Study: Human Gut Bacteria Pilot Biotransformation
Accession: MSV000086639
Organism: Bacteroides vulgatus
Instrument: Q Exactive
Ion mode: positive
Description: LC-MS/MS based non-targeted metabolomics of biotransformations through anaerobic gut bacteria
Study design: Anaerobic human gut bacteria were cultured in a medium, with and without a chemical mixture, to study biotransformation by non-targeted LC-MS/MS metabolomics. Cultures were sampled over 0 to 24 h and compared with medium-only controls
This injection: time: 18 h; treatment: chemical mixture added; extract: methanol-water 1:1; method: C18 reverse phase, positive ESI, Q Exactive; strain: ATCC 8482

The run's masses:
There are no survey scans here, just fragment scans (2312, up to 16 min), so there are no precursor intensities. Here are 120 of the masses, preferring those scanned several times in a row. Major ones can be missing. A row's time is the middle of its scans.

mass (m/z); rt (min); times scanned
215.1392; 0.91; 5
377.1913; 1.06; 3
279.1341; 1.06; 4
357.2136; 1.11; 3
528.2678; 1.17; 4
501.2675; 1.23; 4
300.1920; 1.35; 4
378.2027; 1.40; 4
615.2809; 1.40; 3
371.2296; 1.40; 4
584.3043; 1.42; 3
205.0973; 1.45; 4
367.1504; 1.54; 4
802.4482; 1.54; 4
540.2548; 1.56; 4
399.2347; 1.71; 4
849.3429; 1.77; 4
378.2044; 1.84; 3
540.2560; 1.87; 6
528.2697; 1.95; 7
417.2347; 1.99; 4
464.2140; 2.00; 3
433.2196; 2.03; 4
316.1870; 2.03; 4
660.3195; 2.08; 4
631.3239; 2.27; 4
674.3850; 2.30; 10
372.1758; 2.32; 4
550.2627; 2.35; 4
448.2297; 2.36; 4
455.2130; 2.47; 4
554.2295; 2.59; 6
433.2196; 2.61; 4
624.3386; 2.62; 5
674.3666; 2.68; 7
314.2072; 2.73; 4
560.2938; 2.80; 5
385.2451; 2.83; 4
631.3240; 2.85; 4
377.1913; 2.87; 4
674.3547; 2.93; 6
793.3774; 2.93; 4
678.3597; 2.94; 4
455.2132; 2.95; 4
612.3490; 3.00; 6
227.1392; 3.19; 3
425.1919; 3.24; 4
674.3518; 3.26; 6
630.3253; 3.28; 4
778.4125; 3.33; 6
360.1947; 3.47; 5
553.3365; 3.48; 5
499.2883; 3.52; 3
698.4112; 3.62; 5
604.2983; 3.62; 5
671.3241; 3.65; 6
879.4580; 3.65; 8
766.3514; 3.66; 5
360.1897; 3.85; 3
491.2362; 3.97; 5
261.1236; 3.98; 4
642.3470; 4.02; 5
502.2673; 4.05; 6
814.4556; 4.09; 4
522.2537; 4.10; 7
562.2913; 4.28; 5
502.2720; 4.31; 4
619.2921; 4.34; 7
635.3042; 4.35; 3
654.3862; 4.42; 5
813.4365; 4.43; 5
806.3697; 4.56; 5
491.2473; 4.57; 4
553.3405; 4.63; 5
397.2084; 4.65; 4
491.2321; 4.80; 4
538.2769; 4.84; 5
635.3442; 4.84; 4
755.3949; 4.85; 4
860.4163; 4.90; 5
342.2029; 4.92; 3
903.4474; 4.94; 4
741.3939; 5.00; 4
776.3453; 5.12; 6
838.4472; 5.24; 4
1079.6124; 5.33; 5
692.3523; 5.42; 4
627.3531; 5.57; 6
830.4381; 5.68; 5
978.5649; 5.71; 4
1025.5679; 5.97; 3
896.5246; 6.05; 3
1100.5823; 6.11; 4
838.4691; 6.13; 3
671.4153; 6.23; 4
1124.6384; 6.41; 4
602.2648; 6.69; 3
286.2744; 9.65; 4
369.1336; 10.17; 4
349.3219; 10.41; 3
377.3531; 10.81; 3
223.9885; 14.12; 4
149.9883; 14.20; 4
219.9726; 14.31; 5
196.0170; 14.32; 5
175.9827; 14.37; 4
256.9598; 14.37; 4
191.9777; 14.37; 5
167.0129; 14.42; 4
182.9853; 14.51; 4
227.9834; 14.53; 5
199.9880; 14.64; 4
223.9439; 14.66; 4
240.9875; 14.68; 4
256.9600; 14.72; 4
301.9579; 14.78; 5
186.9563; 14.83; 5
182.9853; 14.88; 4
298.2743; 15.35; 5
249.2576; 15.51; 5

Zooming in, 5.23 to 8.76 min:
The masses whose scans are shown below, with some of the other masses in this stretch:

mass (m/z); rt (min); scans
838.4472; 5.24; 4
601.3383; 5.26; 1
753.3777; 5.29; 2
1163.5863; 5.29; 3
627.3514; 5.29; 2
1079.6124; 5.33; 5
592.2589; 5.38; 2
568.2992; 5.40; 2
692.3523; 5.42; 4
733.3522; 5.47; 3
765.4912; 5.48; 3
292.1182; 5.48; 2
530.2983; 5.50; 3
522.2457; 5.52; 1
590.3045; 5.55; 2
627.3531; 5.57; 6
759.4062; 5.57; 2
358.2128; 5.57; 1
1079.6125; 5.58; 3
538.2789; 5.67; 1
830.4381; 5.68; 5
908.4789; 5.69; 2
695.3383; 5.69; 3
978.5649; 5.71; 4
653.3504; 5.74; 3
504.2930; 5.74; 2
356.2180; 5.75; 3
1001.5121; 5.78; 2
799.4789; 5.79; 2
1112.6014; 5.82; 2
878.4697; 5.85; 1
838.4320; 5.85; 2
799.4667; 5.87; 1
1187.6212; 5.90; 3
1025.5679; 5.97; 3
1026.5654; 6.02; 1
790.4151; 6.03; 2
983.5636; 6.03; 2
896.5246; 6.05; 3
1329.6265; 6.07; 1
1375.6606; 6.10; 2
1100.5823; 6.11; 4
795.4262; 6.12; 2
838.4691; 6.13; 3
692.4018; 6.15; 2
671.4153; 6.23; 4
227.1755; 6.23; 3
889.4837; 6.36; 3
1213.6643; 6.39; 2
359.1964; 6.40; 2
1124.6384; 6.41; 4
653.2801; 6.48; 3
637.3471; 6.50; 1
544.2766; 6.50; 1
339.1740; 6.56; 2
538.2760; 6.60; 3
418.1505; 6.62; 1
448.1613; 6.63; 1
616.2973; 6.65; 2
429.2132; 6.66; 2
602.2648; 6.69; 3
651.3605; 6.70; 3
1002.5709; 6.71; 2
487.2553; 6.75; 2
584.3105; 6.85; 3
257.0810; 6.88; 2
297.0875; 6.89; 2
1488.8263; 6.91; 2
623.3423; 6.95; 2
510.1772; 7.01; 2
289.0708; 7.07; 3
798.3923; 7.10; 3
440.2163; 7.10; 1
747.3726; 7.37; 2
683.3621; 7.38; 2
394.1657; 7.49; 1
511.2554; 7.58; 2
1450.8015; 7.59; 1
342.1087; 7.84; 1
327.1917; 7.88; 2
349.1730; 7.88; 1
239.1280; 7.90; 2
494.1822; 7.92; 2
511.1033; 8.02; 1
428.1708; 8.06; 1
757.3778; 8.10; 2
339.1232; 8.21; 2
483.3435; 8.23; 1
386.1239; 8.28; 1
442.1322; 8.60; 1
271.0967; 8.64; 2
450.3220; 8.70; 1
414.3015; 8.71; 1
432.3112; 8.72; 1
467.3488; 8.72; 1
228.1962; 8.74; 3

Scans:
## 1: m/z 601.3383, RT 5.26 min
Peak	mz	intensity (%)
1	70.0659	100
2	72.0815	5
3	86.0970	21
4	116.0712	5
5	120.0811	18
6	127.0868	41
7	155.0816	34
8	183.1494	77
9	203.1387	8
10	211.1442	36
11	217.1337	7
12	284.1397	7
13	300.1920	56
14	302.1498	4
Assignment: Fragments with one fitting formula: 155.0816 C7H11N2O2+, 127.0868 C6H11N2O+, 120.0811 C8H10N+, 86.0970 C5H12N+. Possible markers: 120.0811 (phenylalanine immonium), 86.0970 (leucine or isoleucine immonium).

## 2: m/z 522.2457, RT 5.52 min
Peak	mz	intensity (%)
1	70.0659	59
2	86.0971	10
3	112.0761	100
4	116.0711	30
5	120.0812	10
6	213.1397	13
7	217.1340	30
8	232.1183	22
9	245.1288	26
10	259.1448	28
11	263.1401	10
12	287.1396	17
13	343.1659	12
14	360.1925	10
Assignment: Likely formula C25H35N3O9 ([M+H]+, ion C25H36N3O9+).
Peak formulas, by exact mass:
- 70.0659 C4H8N+
- 86.0971 C5H12N+
- 112.0761 C6H10NO+
- 116.0711 C5H10NO2+
- 120.0812 C8H10N+
- 213.1397 C14H17N2+
- 217.1340 C13H17N2O+
- 232.1183 C10H18NO5+
- 245.1288 C14H17N2O2+
- 259.1448 C15H19N2O2+
- 263.1401 C14H19N2O3+
- 287.1396 C16H19N2O3+
- 343.1659 C19H23N2O4+
- 360.1925 C19H26N3O4+
Ranked candidates for C25H35N3O9 [M+H]+:
- O=C(CN1CCCC1C(=O)NC(Cc1ccccc1)C(=O)N1CCCC1C(=O)O)C(O)C(O)C(O)CO (in silico) (0.22)
- other (0.78)

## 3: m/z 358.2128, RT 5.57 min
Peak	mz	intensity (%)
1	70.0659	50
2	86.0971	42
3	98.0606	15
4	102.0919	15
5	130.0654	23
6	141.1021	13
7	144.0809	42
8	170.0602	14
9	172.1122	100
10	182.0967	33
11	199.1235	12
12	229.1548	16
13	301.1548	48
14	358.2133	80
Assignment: Likely formula C20H27N3O3 ([M+H]+, ion C20H28N3O3+).
Peak formulas, by exact mass:
- 70.0659 C4H8N+
- 86.0971 C5H12N+
- 98.0606 C5H8NO+
- 102.0919 C5H12NO+
- 130.0654 C9H8N+
- 141.1021 C7H13N2O+
- 144.0809 C10H10N+
- 170.0602 C11H8NO+
- 172.1122 C12H14N+
- 182.0967 C13H12N+
- 199.1235 C13H15N2+
- 229.1548 C11H21N2O3+
- 301.1548 C17H21N2O3+ (C3H7N lost)
- 358.2133 precursor

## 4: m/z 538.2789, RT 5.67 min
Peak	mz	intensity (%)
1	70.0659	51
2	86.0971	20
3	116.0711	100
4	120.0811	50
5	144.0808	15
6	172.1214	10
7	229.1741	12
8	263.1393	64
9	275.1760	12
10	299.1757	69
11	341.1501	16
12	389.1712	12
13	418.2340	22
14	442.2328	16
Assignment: Ion formula probably C26H40N3O9+. This spectrum alone may not be enough to confirm it.
Peak formulas, by exact mass:
- 70.0659 C4H8N+
- 86.0971 C5H12N+
- 116.0711 C5H10NO2+
- 120.0811 C8H10N+
- 144.0808 C10H10N+
- 263.1393 C14H19N2O3+
- 275.1760 C16H23N2O2+
- 299.1757 C18H23N2O2+
- 389.1712 C20H25N2O6+
- 418.2340 C22H32N3O5+
- 442.2328 C21H34N2O8+•

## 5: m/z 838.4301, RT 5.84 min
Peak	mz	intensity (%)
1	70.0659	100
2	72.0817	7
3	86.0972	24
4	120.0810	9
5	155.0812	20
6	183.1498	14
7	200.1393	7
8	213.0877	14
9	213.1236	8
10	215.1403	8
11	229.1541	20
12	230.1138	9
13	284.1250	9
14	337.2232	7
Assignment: Fragments with one fitting formula: 120.0810 C8H10N+, 86.0972 C5H12N+. Possible markers: 86.0972 (leucine or isoleucine immonium).

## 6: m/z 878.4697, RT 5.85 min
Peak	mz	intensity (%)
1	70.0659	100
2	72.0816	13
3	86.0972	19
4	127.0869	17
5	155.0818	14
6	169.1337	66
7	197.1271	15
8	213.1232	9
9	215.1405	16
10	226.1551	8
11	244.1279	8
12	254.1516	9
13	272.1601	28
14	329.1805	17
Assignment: Fragments with one fitting formula: 169.1337 C9H17N2O+, 155.0818 C7H11N2O2+, 127.0869 C6H11N2O+, 86.0972 C5H12N+. Possible markers: 86.0972 (leucine or isoleucine immonium).

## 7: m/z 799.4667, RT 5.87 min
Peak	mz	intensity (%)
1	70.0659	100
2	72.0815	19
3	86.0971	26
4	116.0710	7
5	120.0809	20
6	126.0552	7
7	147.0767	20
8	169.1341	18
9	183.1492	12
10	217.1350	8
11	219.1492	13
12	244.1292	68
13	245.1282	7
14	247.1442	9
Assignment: Fragments with one fitting formula: 169.1341 C9H17N2O+, 147.0767 C5H11N2O3+, 126.0552 C6H8NO2+, 120.0809 C8H10N+, 116.0710 C5H10NO2+, 86.0971 C5H12N+, 72.0815 C4H10N+, 70.0659 C4H8N+. Possible markers: 120.0809 (phenylalanine immonium), 86.0971 (leucine or isoleucine immonium), 70.0659 (proline immonium).

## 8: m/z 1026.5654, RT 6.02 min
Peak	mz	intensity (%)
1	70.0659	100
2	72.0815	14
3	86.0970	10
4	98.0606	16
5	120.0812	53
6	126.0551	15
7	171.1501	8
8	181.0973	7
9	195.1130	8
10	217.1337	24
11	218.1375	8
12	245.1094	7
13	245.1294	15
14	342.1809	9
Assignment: Fragments with one fitting formula: 171.1501 C9H19N2O+, 126.0551 C6H8NO2+, 120.0812 C8H10N+, 98.0606 C5H8NO+, 86.0970 C5H12N+, 72.0815 C4H10N+. Possible markers: 120.0812 (phenylalanine immonium).

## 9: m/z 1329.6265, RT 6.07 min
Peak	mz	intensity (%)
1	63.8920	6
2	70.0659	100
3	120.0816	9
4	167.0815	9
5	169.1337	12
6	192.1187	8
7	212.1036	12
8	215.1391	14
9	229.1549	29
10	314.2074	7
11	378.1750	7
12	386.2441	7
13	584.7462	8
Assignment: Fragments with one fitting formula: 169.1337 C9H17N2O+, 167.0815 C8H11N2O2+, 120.0816 C8H10N+, 70.0659 C4H8N+. Possible markers: 70.0659 (proline immonium).

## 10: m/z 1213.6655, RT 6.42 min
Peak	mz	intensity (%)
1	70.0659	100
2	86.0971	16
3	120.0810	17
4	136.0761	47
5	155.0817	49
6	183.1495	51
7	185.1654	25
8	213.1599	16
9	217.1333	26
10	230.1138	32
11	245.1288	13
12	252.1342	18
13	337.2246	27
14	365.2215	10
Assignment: Likely formula C61H88N12O14 ([M+H]+, ion C61H89N12O14+).
Peak formulas, by exact mass:
- 70.0659 C4H8N+
- 86.0971 C5H12N+
- 120.0810 C8H10N+
- 136.0761 C8H10NO+
- 155.0817 C7H11N2O2+
- 183.1495 C10H19N2O+
- 185.1654 C10H21N2O+
- 213.1599 C11H21N2O2+
- 217.1333 C13H17N2O+
- 230.1138 C9H16N3O4+
- 245.1288 C14H17N2O2+
- 252.1342 C12H18N3O3+
- 337.2246 C17H29N4O3+
Ranked candidates for C61H88N12O14 [M+H]+:
- CCC(C)C(NC(=O)C1CCCN1C(=O)CNC(=O)C1CCCN1C(=O)C(Cc1ccccc1)NC(=O)C1CCCN1C(=O)C(Cc1ccc(O)cc1)NC(=O)C(NC(=O)C(N)CC(C)C)C(C)C)C(=O)N1CCCC1C(=O)NC(CC(N)=O)C(=O)O (0.49)
- other (0.51)

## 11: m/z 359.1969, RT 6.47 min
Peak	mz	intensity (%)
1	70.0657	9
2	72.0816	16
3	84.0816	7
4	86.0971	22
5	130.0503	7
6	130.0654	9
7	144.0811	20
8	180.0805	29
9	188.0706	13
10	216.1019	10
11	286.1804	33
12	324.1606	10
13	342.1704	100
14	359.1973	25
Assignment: Ion formula probably C20H27N2O4+.
Peak formulas, by exact mass:
- 70.0657 C4H8N+
- 72.0816 C4H10N+
- 84.0816 C5H10N+
- 86.0971 C5H12N+
- 130.0503 C5H8NO3+
- 130.0654 C9H8N+
- 144.0811 C10H10N+
- 180.0805 C13H10N+
- 188.0706 C11H10NO2+
- 216.1019 C13H14NO2+
- 286.1804 C18H24NO2+ (C2H3NO2 lost)
- 324.1606 C20H22NO3+ (H2O + NH3 lost)
- 342.1704 C20H24NO4+ (NH3 lost)
- 359.1973 precursor

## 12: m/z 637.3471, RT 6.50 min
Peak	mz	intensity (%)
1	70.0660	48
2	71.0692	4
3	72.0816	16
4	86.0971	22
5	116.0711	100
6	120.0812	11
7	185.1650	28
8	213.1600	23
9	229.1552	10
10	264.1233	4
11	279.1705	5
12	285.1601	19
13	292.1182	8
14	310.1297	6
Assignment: Fragments with one fitting formula: 120.0812 C8H10N+, 116.0711 C5H10NO2+, 86.0971 C5H12N+. Possible markers: 86.0971 (leucine or isoleucine immonium).

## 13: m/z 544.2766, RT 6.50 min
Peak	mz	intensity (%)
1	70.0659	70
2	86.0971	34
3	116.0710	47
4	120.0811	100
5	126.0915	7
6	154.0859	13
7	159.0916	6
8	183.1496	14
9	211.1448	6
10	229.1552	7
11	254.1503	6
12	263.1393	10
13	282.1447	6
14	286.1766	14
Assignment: Ion formula C27H38N5O7+; adduct and structure open. Likely class: Polypeptides.
Peak formulas, by exact mass:
- 70.0659 C4H8N+
- 86.0971 C5H12N+
- 116.0710 C5H10NO2+
- 120.0811 C8H10N+
- 126.0915 C7H12NO+
- 154.0859 C8H12NO2+
- 159.0916 C10H11N2+
- 183.1496 C10H19N2O+
- 211.1448 C11H19N2O2+
- 229.1552 C11H21N2O3+
- 254.1503 C12H20N3O3+
- 263.1393 C14H19N2O3+
- 282.1447 C13H20N3O4+
- 286.1766 C13H24N3O4+

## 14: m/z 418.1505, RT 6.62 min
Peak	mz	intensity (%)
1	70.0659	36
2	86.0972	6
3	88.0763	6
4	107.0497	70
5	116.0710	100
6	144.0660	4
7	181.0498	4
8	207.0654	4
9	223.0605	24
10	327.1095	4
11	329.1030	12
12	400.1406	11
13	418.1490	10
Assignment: Ion formula C21H24NO8+; adduct and structure open.
Peak formulas, by exact mass:
- 70.0659 C4H8N+
- 86.0972 C5H12N+
- 88.0763 C4H10NO+
- 107.0497 C7H7O+
- 116.0710 C5H10NO2+
- 181.0498 C9H9O4+
- 223.0605 C11H11O5+
- 329.1030 C18H17O6+ (C3H7NO2 lost)
- 400.1406 C21H22NO7+ (H2O lost)
- 418.1490 precursor

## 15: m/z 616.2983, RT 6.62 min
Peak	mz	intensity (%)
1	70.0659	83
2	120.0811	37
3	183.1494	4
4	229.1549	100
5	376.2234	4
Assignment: Likely formula C30H41N5O9 ([M+H]+, ion C30H42N5O9+).
Peak formulas, by exact mass:
- 70.0659 C4H8N+
- 120.0811 C8H10N+
- 183.1494 C10H19N2O+
- 229.1549 C11H21N2O3+
Ranked candidates for C30H41N5O9 [M+H]+:
- CCC(C)C(NC(=O)C1CCCN1C(=O)C(Cc1ccccc1)NC(=O)C(CCC(=O)O)NC(=O)C1CCC(=O)N1)C(=O)O (in silico) (0.12)
- CC(C)CC(NC(=O)C1CCCN1C(=O)C(Cc1ccccc1)NC(=O)C(CCC(=O)O)NC(=O)C1CCC(=O)N1)C(=O)O (in silico) (0.09)
- other (0.79)

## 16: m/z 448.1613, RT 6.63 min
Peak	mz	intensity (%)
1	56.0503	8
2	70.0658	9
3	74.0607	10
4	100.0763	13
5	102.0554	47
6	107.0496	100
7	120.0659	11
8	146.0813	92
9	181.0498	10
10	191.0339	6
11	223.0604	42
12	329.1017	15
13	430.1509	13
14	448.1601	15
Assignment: Ion formula C22H26NO9+; adduct and structure open.
Peak formulas, by exact mass:
- 56.0503 C3H6N+
- 70.0658 C4H8N+
- 74.0607 C3H8NO+
- 100.0763 C5H10NO+
- 102.0554 C4H8NO2+
- 107.0496 C7H7O+
- 120.0659 C4H10NO3+
- 146.0813 C6H12NO3+
- 181.0498 C9H9O4+
- 191.0339 C10H7O4+
- 223.0604 C11H11O5+
- 329.1017 C18H17O6+
- 430.1509 C22H24NO8+ (H2O lost)
- 448.1601 precursor

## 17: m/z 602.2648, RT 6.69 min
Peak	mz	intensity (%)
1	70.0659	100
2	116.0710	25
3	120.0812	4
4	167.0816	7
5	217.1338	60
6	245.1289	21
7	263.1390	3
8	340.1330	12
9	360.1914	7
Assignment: Likely formula C29H39N5O7S ([M+H]+, ion C29H40N5O7S+). Likely class: Polypeptides.
Peak formulas, by exact mass:
- 70.0659 C4H8N+
- 116.0710 C5H10NO2+
- 120.0812 C8H10N+
- 167.0816 C8H11N2O2+
- 217.1338 C13H17N2O+
- 245.1289 C14H17N2O2+
- 340.1330 C15H22N3O4S+
Ranked candidates for C29H39N5O7S [M+H]+:
- CSCCC(NC(=O)C1CCC(=O)N1)C(=O)N1CCCC1C(=O)NC(Cc1ccccc1)C(=O)N1CCCC1C(=O)O (in silico) (0.21)
- other (0.79)

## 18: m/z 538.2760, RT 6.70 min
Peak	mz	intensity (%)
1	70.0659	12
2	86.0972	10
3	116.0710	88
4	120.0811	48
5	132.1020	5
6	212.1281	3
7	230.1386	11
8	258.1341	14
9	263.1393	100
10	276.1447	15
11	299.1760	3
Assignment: Likely formula C26H39N3O9 ([M+H]+, ion C26H40N3O9+). Likely class: Carboxylic acids and derivatives.
Peak formulas, by exact mass:
- 70.0659 C4H8N+
- 86.0972 C5H12N+
- 116.0710 C5H10NO2+
- 120.0811 C8H10N+
- 132.1020 C6H14NO2+
- 230.1386 C11H20NO4+
- 258.1341 C12H20NO5+
- 263.1393 C14H19N2O3+
- 276.1447 C12H22NO6+
Ranked candidates for C26H39N3O9 [M+H]+:
- CC(C)CC(NCC(=O)C(O)C(O)C(O)CO)C(=O)NC(Cc1ccccc1)C(=O)N1CCCC1C(=O)O (in silico) (0.07)
- CCC(C)C(NCC(=O)C(O)C(O)C(O)CO)C(=O)NC(Cc1ccccc1)C(=O)N1CCCC1C(=O)O (in silico) (0.05)
- other (0.88)

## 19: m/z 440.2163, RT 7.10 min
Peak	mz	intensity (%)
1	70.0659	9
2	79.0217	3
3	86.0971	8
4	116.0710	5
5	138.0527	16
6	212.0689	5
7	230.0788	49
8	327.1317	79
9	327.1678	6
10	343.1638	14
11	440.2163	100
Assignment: Likely formula C22H31N3O5 ([M+Na]+, ion C22H31N3NaO5+).
Peak formulas, by exact mass:
- 70.0659 C4H8N+
- 86.0971 C5H12N+
- 116.0710 C5H10NO2+
- 138.0527 C5H9NNaO2+
- 212.0689 C11H11NNaO2+
- 230.0788 C11H13NNaO3+
- 327.1317 C16H20N2NaO4+
- 327.1678 C17H24N2NaO3+
- 343.1638 C17H24N2NaO4+ (C5H7NO lost)
- 440.2163 precursor

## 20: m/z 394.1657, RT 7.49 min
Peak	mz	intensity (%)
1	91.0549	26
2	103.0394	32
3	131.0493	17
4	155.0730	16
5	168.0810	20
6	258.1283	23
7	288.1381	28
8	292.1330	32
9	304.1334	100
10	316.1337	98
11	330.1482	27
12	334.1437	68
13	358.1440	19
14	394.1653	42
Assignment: Ion formula C23H24NO5+; adduct and structure open.
Peak formulas, by exact mass:
- 91.0549 C7H7+
- 103.0394 C4H7O3+
- 131.0493 C9H7O+
- 155.0730 C11H9N+•
- 168.0810 C12H10N+
- 258.1283 C19H16N+
- 288.1381 C20H18NO+
- 292.1330 C19H18NO2+
- 304.1334 C20H18NO2+ (C3H6O3 lost)
- 316.1337 C21H18NO2+ (C2H6O3 lost)
- 334.1437 C21H20NO3+ (C2H4O2 lost)
- 358.1440 C23H20NO3+ (2 H2O lost)
- 394.1653 precursor

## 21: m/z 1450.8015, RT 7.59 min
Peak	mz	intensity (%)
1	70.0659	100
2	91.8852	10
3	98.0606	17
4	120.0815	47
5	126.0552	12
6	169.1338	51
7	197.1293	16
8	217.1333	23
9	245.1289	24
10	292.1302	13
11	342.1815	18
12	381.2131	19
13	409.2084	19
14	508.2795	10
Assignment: Fragments with one fitting formula: 169.1338 C9H17N2O+, 126.0552 C6H8NO2+, 120.0815 C8H10N+, 98.0606 C5H8NO+. Possible markers: 120.0815 (phenylalanine immonium).

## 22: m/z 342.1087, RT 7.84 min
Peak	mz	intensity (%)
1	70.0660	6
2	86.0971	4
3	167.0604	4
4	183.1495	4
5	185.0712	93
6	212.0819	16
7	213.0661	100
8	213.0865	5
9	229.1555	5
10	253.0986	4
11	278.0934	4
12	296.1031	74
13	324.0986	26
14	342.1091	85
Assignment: Likely formula C17H15N3O5 ([M+H]+, ion C17H16N3O5+). Likely class: Carboxylic acids and derivatives.
Peak formulas, by exact mass:
- 70.0660 C4H8N+
- 167.0604 C11H7N2+
- 185.0712 C11H9N2O+
- 212.0819 C12H10N3O+
- 213.0661 C12H9N2O2+
- 253.0986 C15H13N2O2+ (C2H3NO3 lost)
- 296.1031 C16H14N3O3+ (CH2O2 lost)
- 324.0986 C17H14N3O4+ (H2O lost)
- 342.1091 precursor
Ranked candidates for C17H15N3O5 [M+H]+:
- O=C(O)CCC(NC(=O)c1nccc2c1[nH]c1ccccc12)C(=O)O (in silico) (0.14)
- O=C(O)CCC(NC(=O)c1cc2c(cn1)[nH]c1ccccc12)C(=O)O (in silico) (0.09)
- other (0.77)

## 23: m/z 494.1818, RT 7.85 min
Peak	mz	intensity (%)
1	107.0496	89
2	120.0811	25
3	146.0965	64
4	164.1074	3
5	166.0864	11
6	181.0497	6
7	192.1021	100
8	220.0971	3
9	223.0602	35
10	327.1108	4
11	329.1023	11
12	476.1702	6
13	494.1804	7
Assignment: Ion formula C27H28NO8+; adduct and structure open. Likely class: Carboxylic acids and derivatives.
Peak formulas, by exact mass:
- 107.0496 C7H7O+
- 120.0811 C8H10N+
- 146.0965 C10H12N+
- 166.0864 C9H12NO2+
- 181.0497 C9H9O4+
- 192.1021 C11H14NO2+
- 223.0602 C11H11O5+
- 329.1023 C18H17O6+
- 476.1702 C27H26NO7+ (H2O lost)
- 494.1804 precursor

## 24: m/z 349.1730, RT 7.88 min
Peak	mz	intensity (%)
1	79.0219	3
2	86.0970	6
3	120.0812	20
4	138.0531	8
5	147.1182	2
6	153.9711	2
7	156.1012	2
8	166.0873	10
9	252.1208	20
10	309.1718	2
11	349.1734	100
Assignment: Likely formula C16H26N2O5 ([M+Na]+, ion C16H26N2NaO5+). Likely class: Carboxylic acids and derivatives. Another ion of the same compound would help confirm this.
Peak formulas, by exact mass:
- 86.0970 C5H12N+
- 120.0812 C8H10N+
- 138.0531 C5H9NNaO2+
- 166.0873 C9H12NO2+
- 252.1208 C11H19NNaO4+ (C5H7NO lost)
- 349.1734 precursor

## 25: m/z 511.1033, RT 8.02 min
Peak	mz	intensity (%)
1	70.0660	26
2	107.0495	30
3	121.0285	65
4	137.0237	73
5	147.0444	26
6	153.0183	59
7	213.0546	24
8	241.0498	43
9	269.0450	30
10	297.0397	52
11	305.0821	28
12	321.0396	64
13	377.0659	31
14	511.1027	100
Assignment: Fragments with one fitting formula: 107.0495 C7H7O+.

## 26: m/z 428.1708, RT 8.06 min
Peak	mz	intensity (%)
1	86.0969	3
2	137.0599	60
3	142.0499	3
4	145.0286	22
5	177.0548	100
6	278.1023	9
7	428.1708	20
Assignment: Ion formula probably C23H26NO7+.
Peak formulas, by exact mass:
- 137.0599 C8H9O2+
- 145.0286 C9H5O2+
- 177.0548 C10H9O3+
- 278.1023 C14H16NO5+
- 428.1708 precursor

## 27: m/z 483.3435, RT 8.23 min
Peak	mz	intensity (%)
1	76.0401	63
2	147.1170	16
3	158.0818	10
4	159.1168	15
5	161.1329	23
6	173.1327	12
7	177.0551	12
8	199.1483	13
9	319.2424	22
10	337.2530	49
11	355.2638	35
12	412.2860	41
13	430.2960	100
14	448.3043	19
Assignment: [M+NH4]+ of C26H43NO6; probably glycohyocholic acid, CC(CCC(=O)NCC(=O)O)C1CCC2C3C(O)C(O)C4CC(O)CCC4(C)C3CCC12C or a near isomer. Likely class: Steroids and steroid derivatives.
Peak formulas, by exact mass:
- 76.0401 C2H6NO2+
- 147.1170 C11H15+
- 158.0818 C7H12NO3+
- 159.1168 C12H15+
- 161.1329 C12H17+
- 173.1327 C13H17+
- 177.0551 C10H9O3+
- 199.1483 C15H19+
- 319.2424 C24H31+
- 337.2530 C24H33O+
- 355.2638 C24H35O2+
- 412.2860 C26H38NO3+
- 430.2960 C26H40NO4+ (2 H2O + NH3 lost)
Ranked candidates for C26H43NO6 [M+NH4]+:
- glycohyocholic acid, CC(CCC(=O)NCC(=O)O)C1CCC2C3C(O)C(O)C4CC(O)CCC4(C)C3CCC12C (0.42)
- CC(CCC(=O)NCC(=O)O)C1CCC2C3(O)CCC4CC(O)CCC4(C)C3CC(O)C12C (0.06)
- CC(CCC(=O)NCC(=O)O)C1CCC2C3CC(O)C4(O)CC(O)CCC4(C)C3CCC12C (0.05)
- other (0.47)

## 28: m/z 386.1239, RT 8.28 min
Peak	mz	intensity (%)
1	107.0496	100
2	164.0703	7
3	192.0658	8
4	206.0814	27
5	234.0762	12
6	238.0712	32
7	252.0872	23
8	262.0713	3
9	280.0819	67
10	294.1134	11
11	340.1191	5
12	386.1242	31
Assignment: Ion C20H20NO7+; neutral C20H19NO7, RDBE 12; structure open.
Peak formulas, by exact mass:
- 107.0496 C7H7O+
- 164.0703 C9H10NO2+
- 192.0658 C10H10NO3+
- 206.0814 C11H12NO3+
- 234.0762 C12H12NO4+
- 238.0712 C11H12NO5+
- 252.0872 C12H14NO5+
- 280.0819 C13H14NO6+
- 294.1134 C18H16NO3+ (C2H4O4 lost)
- 340.1191 C19H18NO5+ (CH2O2 lost)
- 386.1242 precursor

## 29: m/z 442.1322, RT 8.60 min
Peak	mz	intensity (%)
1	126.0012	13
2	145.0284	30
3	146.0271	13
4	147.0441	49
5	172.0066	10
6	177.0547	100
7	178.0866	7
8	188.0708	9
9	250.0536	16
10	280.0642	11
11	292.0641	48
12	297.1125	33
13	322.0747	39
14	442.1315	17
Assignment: Likely formula C23H23NO6S ([M+H]+, ion C23H24NO6S+).
Peak formulas, by exact mass:
- 126.0012 C5H4NOS+
- 145.0284 C9H5O2+
- 146.0271 C5H8NO2S+
- 147.0441 C9H7O2+
- 172.0066 C6H6NO3S+
- 177.0547 C10H9O3+
- 178.0866 C10H12NO2+
- 188.0708 C11H10NO2+
- 250.0536 C12H12NO3S+
- 280.0642 C13H14NO4S+
- 292.0641 C14H14NO4S+
- 297.1125 C18H17O4+
- 322.0747 C15H16NO5S+
- 442.1315 precursor

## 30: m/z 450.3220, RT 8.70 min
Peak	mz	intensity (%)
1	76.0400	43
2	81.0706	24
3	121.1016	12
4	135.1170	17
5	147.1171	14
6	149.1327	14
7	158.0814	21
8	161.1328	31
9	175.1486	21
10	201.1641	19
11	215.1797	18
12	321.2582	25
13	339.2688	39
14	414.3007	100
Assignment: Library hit: Glycoursodeoxycholic acid; C26H43NO5; [M+H]+; CC(CCC(=O)NCC(=O)O)C1CCC2C3C(O)CC4CC(O)CCC4(C)C3CCC12C. Alternative with the same formula: glycodeoxycholic acid (CC(CCC(=O)NCC(=O)O)C1CCC2C3CCC4CC(O)CCC4(C)C3CC(O)C12C). Compound class: Steroids and steroid derivatives.
Peak formulas, by exact mass:
- 76.0400 C2H6NO2+
- 81.0706 C6H9+
- 121.1016 C9H13+
- 135.1170 C10H15+
- 147.1171 C11H15+
- 149.1327 C11H17+
- 158.0814 C7H12NO3+
- 161.1328 C12H17+
- 175.1486 C13H19+
- 201.1641 C15H21+
- 215.1797 C16H23+
- 321.2582 C24H33+
- 339.2688 C24H35O+
- 414.3007 C26H40NO3+ (2 H2O lost)

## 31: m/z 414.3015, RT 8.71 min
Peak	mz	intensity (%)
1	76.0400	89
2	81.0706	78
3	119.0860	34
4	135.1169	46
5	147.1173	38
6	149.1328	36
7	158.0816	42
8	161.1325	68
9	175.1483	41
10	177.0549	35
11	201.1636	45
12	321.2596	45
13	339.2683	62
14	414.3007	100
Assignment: Elutes with scan 30, and the two masses fit one molecule, C26H43NO5, as [M+H]+ there and [M+H-2H2O]+ here. The ion is then C26H40NO3+.
Peak formulas, by exact mass:
- 76.0400 C2H6NO2+
- 81.0706 C6H9+
- 119.0860 C9H11+
- 135.1169 C10H15+
- 147.1173 C11H15+
- 149.1328 C11H17+
- 158.0816 C7H12NO3+
- 161.1325 C12H17+
- 175.1483 C13H19+
- 177.0549 C10H9O3+
- 201.1636 C15H21+
- 339.2683 C24H35O+ (C2H5NO2 lost)
- 414.3007 precursor

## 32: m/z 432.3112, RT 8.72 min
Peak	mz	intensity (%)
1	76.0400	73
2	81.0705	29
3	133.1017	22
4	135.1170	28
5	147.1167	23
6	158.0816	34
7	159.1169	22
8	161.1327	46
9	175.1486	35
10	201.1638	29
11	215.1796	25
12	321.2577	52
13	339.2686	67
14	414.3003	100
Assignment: Comes out with scan 30, and together they fit one molecule, C26H43NO5, as [M+H]+ there and [M+H-H2O]+ here. The ion is then C26H42NO4+.
Peak formulas, by exact mass:
- 76.0400 C2H6NO2+
- 81.0705 C6H9+
- 133.1017 C10H13+
- 135.1170 C10H15+
- 147.1167 C11H15+
- 158.0816 C7H12NO3+
- 159.1169 C12H15+
- 161.1327 C12H17+
- 175.1486 C13H19+
- 201.1638 C15H21+
- 215.1796 C16H23+
- 321.2577 C24H33+
- 339.2686 C24H35O+ (C2H7NO3 lost)
- 414.3003 C26H40NO3+ (H2O lost)

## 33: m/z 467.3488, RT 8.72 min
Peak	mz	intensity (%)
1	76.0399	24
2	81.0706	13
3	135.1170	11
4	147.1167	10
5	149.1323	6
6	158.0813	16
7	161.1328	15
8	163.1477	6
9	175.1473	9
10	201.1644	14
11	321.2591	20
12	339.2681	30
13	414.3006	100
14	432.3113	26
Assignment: Comes out with scan 30, and the two masses fit one molecule, C26H43NO5, as [M+H]+ there and [M+NH4]+ here. That would make the ion C26H47N2O5+.
Peak formulas, by exact mass:
- 76.0399 C2H6NO2+
- 81.0706 C6H9+
- 135.1170 C10H15+
- 147.1167 C11H15+
- 149.1323 C11H17+
- 158.0813 C7H12NO3+
- 161.1328 C12H17+
- 163.1477 C12H19+
- 201.1644 C15H21+
- 321.2591 C24H33+
- 339.2681 C24H35O+
- 414.3006 C26H40NO3+ (2 H2O + NH3 lost)
- 432.3113 C26H42NO4+ (H2O + NH3 lost)
Ranked candidates for C26H43NO5 [M+NH4]+:
- Glycohyodeoxycholic acid, CC(CCC(=O)NCC(=O)O)C1CCC2C3CC(O)C4CC(O)CCC4(C)C3CCC12C (0.10)
- Glycoursodeoxycholic acid, CC(CCC(=O)NCC(=O)O)C1CCC2C3C(O)CC4CC(O)CCC4(C)C3CCC12C (0.09)
- glycodeoxycholic acid, CC(CCC(=O)NCC(=O)O)C1CCC2C3CCC4CC(O)CCC4(C)C3CC(O)C12C (0.07)
- other (0.74)

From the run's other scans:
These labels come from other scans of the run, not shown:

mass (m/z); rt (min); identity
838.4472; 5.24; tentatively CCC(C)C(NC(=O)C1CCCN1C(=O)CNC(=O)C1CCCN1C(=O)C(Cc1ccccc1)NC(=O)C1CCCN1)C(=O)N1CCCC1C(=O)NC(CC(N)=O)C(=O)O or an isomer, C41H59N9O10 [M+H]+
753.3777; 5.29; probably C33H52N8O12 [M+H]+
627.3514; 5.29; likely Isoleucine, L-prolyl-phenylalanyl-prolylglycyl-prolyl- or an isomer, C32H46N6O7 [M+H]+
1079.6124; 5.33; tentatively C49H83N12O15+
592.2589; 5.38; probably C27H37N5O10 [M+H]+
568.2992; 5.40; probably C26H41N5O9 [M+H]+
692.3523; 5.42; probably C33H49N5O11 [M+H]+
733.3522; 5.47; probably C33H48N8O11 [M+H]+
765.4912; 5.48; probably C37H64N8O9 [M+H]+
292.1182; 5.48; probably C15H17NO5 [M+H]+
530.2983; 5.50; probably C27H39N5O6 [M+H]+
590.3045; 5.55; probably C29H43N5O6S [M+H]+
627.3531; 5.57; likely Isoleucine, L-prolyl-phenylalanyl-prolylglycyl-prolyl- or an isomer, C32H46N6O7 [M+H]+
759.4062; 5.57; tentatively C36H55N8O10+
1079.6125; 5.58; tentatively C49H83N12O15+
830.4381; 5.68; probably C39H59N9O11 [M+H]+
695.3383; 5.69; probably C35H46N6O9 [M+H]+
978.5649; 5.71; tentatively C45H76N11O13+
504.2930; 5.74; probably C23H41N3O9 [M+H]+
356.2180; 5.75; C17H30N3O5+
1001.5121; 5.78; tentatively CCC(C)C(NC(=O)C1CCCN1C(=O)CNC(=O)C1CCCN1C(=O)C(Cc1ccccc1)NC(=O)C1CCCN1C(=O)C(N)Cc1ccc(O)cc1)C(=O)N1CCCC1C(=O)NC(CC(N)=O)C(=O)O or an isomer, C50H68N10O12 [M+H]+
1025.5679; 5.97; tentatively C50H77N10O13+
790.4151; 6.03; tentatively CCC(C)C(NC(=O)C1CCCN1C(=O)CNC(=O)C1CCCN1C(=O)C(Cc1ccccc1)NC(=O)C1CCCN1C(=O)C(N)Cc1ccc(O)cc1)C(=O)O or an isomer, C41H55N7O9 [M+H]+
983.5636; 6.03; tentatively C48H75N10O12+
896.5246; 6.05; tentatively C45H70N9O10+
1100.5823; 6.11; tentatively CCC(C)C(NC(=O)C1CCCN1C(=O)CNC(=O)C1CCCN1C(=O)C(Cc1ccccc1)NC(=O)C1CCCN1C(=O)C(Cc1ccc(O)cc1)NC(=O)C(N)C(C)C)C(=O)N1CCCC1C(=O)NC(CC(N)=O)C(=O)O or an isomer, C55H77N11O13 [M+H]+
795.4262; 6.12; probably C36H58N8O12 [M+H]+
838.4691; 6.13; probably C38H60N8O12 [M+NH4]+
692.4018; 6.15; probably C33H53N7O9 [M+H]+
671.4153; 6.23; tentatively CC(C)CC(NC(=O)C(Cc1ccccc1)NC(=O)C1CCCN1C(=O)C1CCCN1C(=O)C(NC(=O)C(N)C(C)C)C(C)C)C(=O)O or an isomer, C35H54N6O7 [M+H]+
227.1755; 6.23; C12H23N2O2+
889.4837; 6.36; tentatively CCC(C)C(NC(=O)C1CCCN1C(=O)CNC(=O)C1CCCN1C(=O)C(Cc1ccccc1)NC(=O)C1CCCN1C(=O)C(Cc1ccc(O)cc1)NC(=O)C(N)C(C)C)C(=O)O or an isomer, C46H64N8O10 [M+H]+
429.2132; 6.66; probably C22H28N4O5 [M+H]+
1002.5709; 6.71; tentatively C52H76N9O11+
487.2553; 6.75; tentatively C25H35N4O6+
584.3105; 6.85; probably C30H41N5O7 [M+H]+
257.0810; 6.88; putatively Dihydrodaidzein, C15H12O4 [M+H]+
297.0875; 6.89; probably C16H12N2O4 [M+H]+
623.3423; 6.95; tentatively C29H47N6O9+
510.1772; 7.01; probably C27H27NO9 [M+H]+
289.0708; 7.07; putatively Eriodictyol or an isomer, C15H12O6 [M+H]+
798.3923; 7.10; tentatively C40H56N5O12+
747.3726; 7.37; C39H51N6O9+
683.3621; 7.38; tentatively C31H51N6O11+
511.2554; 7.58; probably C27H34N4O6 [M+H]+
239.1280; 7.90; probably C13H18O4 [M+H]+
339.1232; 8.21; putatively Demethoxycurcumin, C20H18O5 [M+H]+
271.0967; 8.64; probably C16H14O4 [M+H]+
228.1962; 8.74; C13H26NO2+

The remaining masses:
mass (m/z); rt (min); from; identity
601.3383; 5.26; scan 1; unknown
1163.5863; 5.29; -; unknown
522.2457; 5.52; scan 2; probably C25H35N3O9 [M+H]+
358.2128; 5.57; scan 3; probably C20H27N3O3 [M+H]+
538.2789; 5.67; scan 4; tentatively C26H40N3O9+
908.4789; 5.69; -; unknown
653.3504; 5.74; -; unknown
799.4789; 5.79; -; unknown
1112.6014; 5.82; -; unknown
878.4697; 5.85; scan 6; unknown
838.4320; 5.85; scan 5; unknown
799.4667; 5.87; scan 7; unknown
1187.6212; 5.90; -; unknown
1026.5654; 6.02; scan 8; unknown
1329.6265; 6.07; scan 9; unknown
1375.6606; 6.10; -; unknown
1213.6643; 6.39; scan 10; probably C61H88N12O14 [M+H]+
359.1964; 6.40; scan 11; tentatively C20H27N2O4+
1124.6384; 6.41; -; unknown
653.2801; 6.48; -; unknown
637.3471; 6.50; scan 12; unknown
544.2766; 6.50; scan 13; C27H38N5O7+
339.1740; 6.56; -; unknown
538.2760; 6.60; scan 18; probably C26H39N3O9 [M+H]+
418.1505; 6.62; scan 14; C21H24NO8+
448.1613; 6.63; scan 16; C22H26NO9+
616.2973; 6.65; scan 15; probably C30H41N5O9 [M+H]+
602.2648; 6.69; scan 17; probably C29H39N5O7S [M+H]+
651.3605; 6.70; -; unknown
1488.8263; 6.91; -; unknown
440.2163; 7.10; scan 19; probably C22H31N3O5 [M+Na]+
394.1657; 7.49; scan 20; C23H24NO5+
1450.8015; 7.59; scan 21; unknown
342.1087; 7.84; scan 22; probably C17H15N3O5 [M+H]+
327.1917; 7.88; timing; probably [M+H]+ of the molecule that gives 349.1730 (C16H26N2O5)
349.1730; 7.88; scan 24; probably C16H26N2O5 [M+Na]+
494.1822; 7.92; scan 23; C27H28NO8+
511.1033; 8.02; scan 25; unknown
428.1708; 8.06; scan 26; tentatively C23H26NO7+
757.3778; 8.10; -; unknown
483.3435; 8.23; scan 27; likely glycohyocholic acid or an isomer, C26H43NO6 [M+NH4]+
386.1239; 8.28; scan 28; C20H20NO7+
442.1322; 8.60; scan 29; probably C23H23NO6S [M+H]+
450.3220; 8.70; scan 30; putatively Glycoursodeoxycholic acid or an isomer, C26H43NO5 [M+H]+
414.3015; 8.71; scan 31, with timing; probably [M+H-2H2O]+ of the molecule that gives 450.3220 (putatively Glycoursodeoxycholic acid or an isomer)
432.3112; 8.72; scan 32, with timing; probably [M+H-H2O]+ of the molecule that gives 450.3220 (putatively Glycoursodeoxycholic acid or an isomer)
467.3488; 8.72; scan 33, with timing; probably [M+NH4]+ of the molecule that gives 450.3220 (putatively Glycoursodeoxycholic acid or an isomer)

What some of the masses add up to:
- At 7.88 min, 2 masses probably come from one molecule, C16H26N2O5: 349.1730 [M+Na]+ and 327.1917 [M+H]+.
- At 8.70 min, 4 masses probably come from one molecule, putatively Glycoursodeoxycholic acid or an isomer (C26H43NO5): 450.3220 [M+H]+, 467.3488 [M+NH4]+, 432.3112 [M+H-H2O]+ and 414.3015 [M+H-2H2O]+.